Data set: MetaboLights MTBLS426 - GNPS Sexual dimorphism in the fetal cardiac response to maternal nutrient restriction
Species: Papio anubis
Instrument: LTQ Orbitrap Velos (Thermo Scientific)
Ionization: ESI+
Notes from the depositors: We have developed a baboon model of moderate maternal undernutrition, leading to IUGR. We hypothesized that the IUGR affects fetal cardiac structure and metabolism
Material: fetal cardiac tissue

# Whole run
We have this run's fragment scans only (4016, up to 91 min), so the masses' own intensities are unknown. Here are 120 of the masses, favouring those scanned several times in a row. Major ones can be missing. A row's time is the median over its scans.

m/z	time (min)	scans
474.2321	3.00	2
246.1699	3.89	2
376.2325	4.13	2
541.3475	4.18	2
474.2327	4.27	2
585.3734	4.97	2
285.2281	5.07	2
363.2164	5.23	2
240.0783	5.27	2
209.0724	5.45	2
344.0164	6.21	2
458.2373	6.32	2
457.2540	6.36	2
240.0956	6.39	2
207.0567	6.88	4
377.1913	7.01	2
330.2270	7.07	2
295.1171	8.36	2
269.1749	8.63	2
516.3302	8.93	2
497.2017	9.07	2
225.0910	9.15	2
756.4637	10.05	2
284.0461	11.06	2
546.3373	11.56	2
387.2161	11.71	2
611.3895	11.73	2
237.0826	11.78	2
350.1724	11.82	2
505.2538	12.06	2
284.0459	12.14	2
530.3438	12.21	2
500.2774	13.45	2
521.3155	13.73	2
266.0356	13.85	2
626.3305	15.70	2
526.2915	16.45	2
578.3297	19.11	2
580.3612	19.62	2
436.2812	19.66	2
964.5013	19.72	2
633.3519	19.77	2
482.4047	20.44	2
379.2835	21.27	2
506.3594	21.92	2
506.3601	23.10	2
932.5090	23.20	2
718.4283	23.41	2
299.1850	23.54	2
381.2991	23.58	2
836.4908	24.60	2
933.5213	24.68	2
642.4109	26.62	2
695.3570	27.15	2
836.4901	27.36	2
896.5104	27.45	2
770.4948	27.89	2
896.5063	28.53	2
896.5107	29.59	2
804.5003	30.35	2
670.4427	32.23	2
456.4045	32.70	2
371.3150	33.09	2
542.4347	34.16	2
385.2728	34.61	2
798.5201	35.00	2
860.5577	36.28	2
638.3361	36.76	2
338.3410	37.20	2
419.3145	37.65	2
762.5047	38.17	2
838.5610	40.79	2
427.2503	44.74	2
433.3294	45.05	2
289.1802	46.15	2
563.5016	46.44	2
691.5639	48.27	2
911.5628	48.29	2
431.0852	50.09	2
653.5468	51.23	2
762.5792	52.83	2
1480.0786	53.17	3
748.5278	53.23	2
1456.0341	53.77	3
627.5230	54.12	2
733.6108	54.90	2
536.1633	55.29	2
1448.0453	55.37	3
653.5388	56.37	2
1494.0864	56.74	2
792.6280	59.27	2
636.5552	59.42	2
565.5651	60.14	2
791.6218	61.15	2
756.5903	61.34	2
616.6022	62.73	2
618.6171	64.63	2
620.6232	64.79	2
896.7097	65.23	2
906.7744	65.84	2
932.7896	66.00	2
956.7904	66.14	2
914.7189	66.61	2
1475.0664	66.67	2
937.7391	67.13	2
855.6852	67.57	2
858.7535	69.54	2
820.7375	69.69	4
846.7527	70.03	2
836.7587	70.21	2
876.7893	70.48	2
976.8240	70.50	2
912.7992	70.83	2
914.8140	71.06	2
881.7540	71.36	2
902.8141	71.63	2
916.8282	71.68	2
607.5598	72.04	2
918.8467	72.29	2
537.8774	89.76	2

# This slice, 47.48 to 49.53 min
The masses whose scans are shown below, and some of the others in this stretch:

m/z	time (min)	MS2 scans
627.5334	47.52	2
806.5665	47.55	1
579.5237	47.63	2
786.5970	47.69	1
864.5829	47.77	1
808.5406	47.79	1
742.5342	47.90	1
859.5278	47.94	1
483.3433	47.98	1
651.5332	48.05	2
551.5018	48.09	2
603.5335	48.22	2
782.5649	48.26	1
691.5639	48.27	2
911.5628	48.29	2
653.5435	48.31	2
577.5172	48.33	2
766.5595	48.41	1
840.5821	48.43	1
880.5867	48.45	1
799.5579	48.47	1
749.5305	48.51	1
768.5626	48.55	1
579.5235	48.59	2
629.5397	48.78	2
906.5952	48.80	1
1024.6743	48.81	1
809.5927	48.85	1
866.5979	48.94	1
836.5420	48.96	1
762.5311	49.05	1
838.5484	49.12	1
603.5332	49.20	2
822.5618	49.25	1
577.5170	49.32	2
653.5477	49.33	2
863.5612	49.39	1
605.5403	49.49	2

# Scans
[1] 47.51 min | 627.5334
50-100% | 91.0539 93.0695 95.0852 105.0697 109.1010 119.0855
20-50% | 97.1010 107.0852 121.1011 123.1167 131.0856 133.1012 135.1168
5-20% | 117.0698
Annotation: Likely formula C41H72O5 ([M+H-H2O]+, ion C41H71O4+). (p = 0.96). Class: Glycerolipids.
Peak formulas, by exact mass: m/z 135.1168 C10H15+ | m/z 133.1012 C10H13+ | m/z 131.0856 C10H11+ | m/z 123.1167 C9H15+ | m/z 121.1011 C9H13+ | m/z 119.0855 C9H11+ | m/z 117.0698 C9H9+ | m/z 109.1010 C8H13+ | m/z 107.0852 C8H11+ | m/z 105.0697 C8H9+ | m/z 97.1010 C7H13+ | m/z 95.0852 C7H11+ | m/z 93.0695 C7H9+ | m/z 91.0539 C7H7+

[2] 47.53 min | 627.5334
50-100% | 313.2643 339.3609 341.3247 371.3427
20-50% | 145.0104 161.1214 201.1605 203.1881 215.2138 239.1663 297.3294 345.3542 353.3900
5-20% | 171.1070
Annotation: The ion is C41H71O4+. A better scan would help confirm this. Some main peaks are unassigned, so the spectrum may be mixed.

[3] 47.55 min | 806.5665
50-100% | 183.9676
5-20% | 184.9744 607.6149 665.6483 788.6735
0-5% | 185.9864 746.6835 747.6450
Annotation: Best ion formula, uncertain: C46H81NO8P+. Some main peaks are unassigned, so the spectrum may be mixed.

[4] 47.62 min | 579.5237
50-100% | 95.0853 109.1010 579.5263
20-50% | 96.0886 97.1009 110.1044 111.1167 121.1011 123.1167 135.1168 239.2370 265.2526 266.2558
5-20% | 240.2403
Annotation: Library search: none. No confident formula. Fragments with one fitting formula: 135.1168 C10H15+, 123.1167 C9H15+, 121.1011 C9H13+, 111.1167 C8H15+, 109.1010 C8H13+, 97.1009 C7H13+, 95.0853 C7H11+.

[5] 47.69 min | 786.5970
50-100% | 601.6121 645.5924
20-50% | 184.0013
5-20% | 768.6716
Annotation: Best ion formula, uncertain: C44H85NO8P+. (p = 0.59).
Peak formulas, by exact mass: m/z 645.5924 C39H82O4P+ | m/z 184.0013 C3H7NO6P+

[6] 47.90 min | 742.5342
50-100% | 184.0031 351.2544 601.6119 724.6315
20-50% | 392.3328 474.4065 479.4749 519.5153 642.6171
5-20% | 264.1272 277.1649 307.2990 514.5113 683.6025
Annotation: Best ion formula, uncertain: C41H77NO8P+. (p = 0.58).
Peak formulas, by exact mass: m/z 519.5153 C35H67O2+ | m/z 474.4065 C27H57NO3P+ | m/z 392.3328 C28H42N+ | m/z 351.2544 C21H35O4+ | m/z 307.2990 C21H39O+

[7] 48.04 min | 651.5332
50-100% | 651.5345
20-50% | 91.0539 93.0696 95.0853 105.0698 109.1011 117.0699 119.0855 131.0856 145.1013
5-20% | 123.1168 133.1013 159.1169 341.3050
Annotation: Likely formula C43H72O5 ([M+H-H2O]+, ion C43H71O4+). (p = 0.95). Class: Glycerolipids.
Peak formulas, by exact mass: m/z 651.5345 precursor | m/z 341.3050 C21H41O3+ | m/z 159.1169 C12H15+ | m/z 145.1013 C11H13+ | m/z 133.1013 C10H13+ | m/z 131.0856 C10H11+ | m/z 123.1168 C9H15+ | m/z 119.0855 C9H11+ | m/z 117.0699 C9H9+ | m/z 109.1011 C8H13+ | m/z 105.0698 C8H9+ | m/z 95.0853 C7H11+ | m/z 93.0696 C7H9+ | m/z 91.0539 C7H7+

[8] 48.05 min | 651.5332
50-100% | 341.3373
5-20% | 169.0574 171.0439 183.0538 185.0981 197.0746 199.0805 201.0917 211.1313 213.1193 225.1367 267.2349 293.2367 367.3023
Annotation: The ion is C43H71O4+. A better scan would help confirm this. Some main peaks are unassigned, so the spectrum may be mixed.

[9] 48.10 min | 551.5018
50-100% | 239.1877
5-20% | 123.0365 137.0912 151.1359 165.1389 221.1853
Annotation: The ion is C35H67O4+. A better scan would help confirm this. Some main peaks are unassigned, so the spectrum may be mixed.

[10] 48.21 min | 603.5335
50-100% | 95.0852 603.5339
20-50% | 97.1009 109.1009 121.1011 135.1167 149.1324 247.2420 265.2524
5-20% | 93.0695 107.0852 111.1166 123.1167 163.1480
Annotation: Likely formula C39H72O5 ([M+H-H2O]+, ion C39H71O4+). (p = 0.96).
Peak formulas, by exact mass: m/z 603.5339 precursor | m/z 265.2524 C18H33O+ | m/z 247.2420 C18H31+ | m/z 163.1480 C12H19+ | m/z 149.1324 C11H17+ | m/z 135.1167 C10H15+ | m/z 123.1167 C9H15+ | m/z 121.1011 C9H13+ | m/z 111.1166 C8H15+ | m/z 109.1009 C8H13+ | m/z 107.0852 C8H11+ | m/z 97.1009 C7H13+ | m/z 95.0852 C7H11+ | m/z 93.0695 C7H9+

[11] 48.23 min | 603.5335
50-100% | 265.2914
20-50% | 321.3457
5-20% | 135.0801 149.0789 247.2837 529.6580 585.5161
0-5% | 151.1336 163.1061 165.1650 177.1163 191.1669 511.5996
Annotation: The ion is C39H71O4+. A better scan would help confirm this.

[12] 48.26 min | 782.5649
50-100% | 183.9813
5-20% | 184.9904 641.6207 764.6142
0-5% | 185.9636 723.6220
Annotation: Best ion formula, uncertain: C44H81NO8P+. Some main peaks are unassigned, so the spectrum may be mixed.

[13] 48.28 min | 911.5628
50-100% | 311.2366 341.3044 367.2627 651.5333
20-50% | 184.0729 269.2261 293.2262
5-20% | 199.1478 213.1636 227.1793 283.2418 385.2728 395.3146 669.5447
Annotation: Likely formula C49H83O13P ([M+H]+, ion C49H84O13P+). (p = 0.94).
Peak formulas, by exact mass: m/z 395.3146 C24H43O4+ | m/z 341.3044 C21H41O3+ | m/z 311.2366 C22H31O+ | m/z 293.2262 C22H29+ | m/z 283.2418 C21H31+ | m/z 269.2261 C20H29+ | m/z 227.1793 C17H23+ | m/z 213.1636 C16H21+ | m/z 199.1478 C15H19+

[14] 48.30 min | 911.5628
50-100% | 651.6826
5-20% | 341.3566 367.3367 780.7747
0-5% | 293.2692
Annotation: The ion is C49H84O13P+. A better scan would help confirm this. Some main peaks are unassigned, so the spectrum may be mixed.

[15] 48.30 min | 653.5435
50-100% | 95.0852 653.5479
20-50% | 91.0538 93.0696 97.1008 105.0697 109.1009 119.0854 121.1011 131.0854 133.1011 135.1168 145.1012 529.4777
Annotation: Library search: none. No confident formula. Fragments with one fitting formula: 145.1012 C11H13+, 135.1168 C10H15+, 133.1011 C10H13+, 131.0854 C10H11+, 121.1011 C9H13+, 119.0854 C9H11+, 109.1009 C8H13+, 105.0697 C8H9+, 97.1008 C7H13+, 95.0852 C7H11+, 93.0696 C7H9+, 91.0538 C7H7+. Commonly read as 91.0538 (benzyl or tropylium), though other structures fit.

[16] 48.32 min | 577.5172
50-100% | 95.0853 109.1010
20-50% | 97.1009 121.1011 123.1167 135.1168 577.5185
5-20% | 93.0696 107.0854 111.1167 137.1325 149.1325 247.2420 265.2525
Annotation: The ion is C37H69O4+. (p = 1.00).
Peak formulas, by exact mass: m/z 577.5185 precursor | m/z 265.2525 C18H33O+ | m/z 247.2420 C18H31+ | m/z 149.1325 C11H17+ | m/z 137.1325 C10H17+ | m/z 135.1168 C10H15+ | m/z 123.1167 C9H15+ | m/z 121.1011 C9H13+ | m/z 111.1167 C8H15+ | m/z 109.1010 C8H13+ | m/z 107.0854 C8H11+ | m/z 97.1009 C7H13+ | m/z 95.0853 C7H11+ | m/z 93.0696 C7H9+

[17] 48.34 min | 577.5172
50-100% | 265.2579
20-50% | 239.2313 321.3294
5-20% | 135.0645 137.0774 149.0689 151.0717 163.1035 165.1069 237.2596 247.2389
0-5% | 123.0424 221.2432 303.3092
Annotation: The ion is C37H69O4+. A better scan would help confirm this. Some main peaks are unassigned, so the spectrum may be mixed.

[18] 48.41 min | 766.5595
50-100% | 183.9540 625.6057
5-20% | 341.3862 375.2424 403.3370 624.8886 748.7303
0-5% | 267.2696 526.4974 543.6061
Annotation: Best ion formula, uncertain: C40H81NO10P+. A better scan would help confirm this.

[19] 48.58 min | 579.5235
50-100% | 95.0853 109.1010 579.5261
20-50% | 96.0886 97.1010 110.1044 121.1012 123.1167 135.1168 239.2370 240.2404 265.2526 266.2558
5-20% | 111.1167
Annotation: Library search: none. No confident formula. Fragments with one fitting formula: 135.1168 C10H15+, 123.1167 C9H15+, 121.1012 C9H13+, 111.1167 C8H15+, 109.1010 C8H13+, 97.1010 C7H13+, 95.0853 C7H11+.

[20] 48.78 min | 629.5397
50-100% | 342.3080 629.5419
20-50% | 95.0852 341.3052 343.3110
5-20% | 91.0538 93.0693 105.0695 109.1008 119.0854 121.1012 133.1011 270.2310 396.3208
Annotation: Best ion formula, uncertain: C41H71O4+. The selected precursor is its M+2 isotope peak. (p = 0.54)

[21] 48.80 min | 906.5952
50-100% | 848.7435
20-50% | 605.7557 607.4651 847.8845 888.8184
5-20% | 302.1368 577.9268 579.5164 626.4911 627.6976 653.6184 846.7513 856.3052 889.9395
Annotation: Best ion formula, uncertain: C47H87NO13P+. The selected precursor is its M+2 isotope peak.

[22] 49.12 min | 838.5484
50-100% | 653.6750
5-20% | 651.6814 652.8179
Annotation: Best ion formula, uncertain: C46H79NO10P+. The selected precursor is its M+2 isotope peak.

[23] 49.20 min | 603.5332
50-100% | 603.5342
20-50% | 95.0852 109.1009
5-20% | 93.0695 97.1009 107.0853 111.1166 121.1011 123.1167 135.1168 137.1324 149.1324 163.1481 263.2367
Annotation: Likely formula C39H72O5 ([M+H-H2O]+, ion C39H71O4+). (p = 0.92).
Peak formulas, by exact mass: m/z 603.5342 precursor | m/z 263.2367 C18H31O+ | m/z 163.1481 C12H19+ | m/z 149.1324 C11H17+ | m/z 137.1324 C10H17+ | m/z 135.1168 C10H15+ | m/z 123.1167 C9H15+ | m/z 121.1011 C9H13+ | m/z 111.1166 C8H15+ | m/z 109.1009 C8H13+ | m/z 107.0853 C8H11+ | m/z 97.1009 C7H13+ | m/z 95.0852 C7H11+ | m/z 93.0695 C7H9+

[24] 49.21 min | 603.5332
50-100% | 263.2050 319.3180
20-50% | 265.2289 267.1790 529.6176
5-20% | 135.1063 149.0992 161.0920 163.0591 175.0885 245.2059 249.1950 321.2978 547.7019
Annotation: Best ion formula, uncertain: C39H71O4+. Some main peaks are unassigned, so the spectrum may be mixed.

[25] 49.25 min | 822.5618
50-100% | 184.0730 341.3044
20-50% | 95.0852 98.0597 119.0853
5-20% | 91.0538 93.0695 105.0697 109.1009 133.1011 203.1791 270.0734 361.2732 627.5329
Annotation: Probably PS O-40:6, C46H80NO9P, as [M+H]+. (p = 0.80).
Peak formulas, by exact mass: m/z 627.5329 C41H71O4+ | m/z 361.2732 C23H37O3+ | m/z 341.3044 C21H41O3+ | m/z 270.0734 C8H17NO7P+ | m/z 203.1791 C15H23+ | m/z 184.0730 C5H15NO4P+ | m/z 133.1011 C10H13+ | m/z 119.0853 C9H11+ | m/z 109.1009 C8H13+ | m/z 105.0697 C8H9+ | m/z 98.0597 C5H8NO+ | m/z 95.0852 C7H11+ | m/z 93.0695 C7H9+ | m/z 91.0538 C7H7+

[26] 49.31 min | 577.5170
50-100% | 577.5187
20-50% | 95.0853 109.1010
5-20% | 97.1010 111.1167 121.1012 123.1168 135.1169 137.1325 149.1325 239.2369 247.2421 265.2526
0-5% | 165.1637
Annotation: The ion is C37H69O4+. (p = 1.00).
Peak formulas, by exact mass: m/z 577.5187 precursor | m/z 265.2526 C18H33O+ | m/z 247.2421 C18H31+ | m/z 239.2369 C16H31O+ | m/z 165.1637 C12H21+ | m/z 149.1325 C11H17+ | m/z 137.1325 C10H17+ | m/z 135.1169 C10H15+ | m/z 123.1168 C9H15+ | m/z 121.1012 C9H13+ | m/z 111.1167 C8H15+ | m/z 109.1010 C8H13+ | m/z 97.1010 C7H13+ | m/z 95.0853 C7H11+

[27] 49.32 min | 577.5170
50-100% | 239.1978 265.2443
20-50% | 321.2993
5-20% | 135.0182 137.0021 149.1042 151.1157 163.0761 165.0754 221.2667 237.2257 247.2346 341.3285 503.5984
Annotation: The ion is C37H69O4+. A better scan would help confirm this. Some main peaks are unassigned, so the spectrum may be mixed.

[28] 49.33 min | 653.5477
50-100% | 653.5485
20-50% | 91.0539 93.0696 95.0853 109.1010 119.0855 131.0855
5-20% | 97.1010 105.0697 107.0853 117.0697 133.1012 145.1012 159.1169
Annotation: The ion is C43H73O4+. (p = 0.98).
Peak formulas, by exact mass: m/z 653.5485 precursor | m/z 159.1169 C12H15+ | m/z 145.1012 C11H13+ | m/z 133.1012 C10H13+ | m/z 131.0855 C10H11+ | m/z 119.0855 C9H11+ | m/z 117.0697 C9H9+ | m/z 109.1010 C8H13+ | m/z 107.0853 C8H11+ | m/z 105.0697 C8H9+ | m/z 97.1010 C7H13+ | m/z 95.0853 C7H11+ | m/z 93.0696 C7H9+ | m/z 91.0539 C7H7+

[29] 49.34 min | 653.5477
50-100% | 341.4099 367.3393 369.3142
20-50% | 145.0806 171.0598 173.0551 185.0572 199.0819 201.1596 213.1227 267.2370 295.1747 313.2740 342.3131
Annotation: The ion is C43H73O4+. A better scan would help confirm this. Some main peaks are unassigned, so the spectrum may be mixed.

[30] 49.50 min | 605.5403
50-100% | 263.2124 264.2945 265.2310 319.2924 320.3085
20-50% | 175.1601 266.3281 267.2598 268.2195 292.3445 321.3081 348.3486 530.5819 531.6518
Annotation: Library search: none. No confident formula.

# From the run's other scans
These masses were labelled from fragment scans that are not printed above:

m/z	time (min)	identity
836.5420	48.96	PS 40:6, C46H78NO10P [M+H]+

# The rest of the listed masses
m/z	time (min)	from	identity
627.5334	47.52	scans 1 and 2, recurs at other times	probably C41H72O5 [M+H-H2O]+ (perhaps background, or a peak's tail)
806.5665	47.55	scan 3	tentatively C46H81NO8P+ (the spectrum may be mixed)
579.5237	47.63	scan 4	unknown
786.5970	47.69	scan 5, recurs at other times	tentatively C44H85NO8P+ (perhaps background, or a peak's tail)
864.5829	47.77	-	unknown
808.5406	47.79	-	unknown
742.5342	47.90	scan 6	tentatively C41H77NO8P+
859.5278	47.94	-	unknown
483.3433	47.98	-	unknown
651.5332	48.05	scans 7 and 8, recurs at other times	probably C43H72O5 [M+H-H2O]+ (perhaps background, or a peak's tail)
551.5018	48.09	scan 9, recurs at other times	probably C35H67O4+ (the spectrum may be mixed) (perhaps background, or a peak's tail)
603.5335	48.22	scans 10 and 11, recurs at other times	probably C39H72O5 [M+H-H2O]+ (perhaps background, or a peak's tail)
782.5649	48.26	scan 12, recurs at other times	tentatively C44H81NO8P+ (the spectrum may be mixed) (perhaps background, or a peak's tail)
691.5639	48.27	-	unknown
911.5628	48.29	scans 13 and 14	probably C49H83O13P [M+H]+
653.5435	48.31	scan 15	unknown
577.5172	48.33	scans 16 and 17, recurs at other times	C37H69O4+ (perhaps background, or a peak's tail)
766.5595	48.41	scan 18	tentatively C40H81NO10P+
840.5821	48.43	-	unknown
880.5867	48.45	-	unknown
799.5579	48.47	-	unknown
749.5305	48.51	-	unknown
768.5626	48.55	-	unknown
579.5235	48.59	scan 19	unknown
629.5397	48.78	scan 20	perhaps an isotope peak of C41H71O4+
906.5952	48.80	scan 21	perhaps an isotope peak of C47H87NO13P+
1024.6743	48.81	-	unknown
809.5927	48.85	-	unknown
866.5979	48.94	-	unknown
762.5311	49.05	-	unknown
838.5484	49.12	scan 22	perhaps an isotope peak of C46H79NO10P+
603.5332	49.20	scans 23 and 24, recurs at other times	probably C39H72O5 [M+H-H2O]+ (perhaps background, or a peak's tail)
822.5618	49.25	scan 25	likely PS O-40:6, C46H80NO9P [M+H]+
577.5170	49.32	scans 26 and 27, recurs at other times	C37H69O4+ (perhaps background, or a peak's tail)
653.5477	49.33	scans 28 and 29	C43H73O4+
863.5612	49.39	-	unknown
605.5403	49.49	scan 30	unknown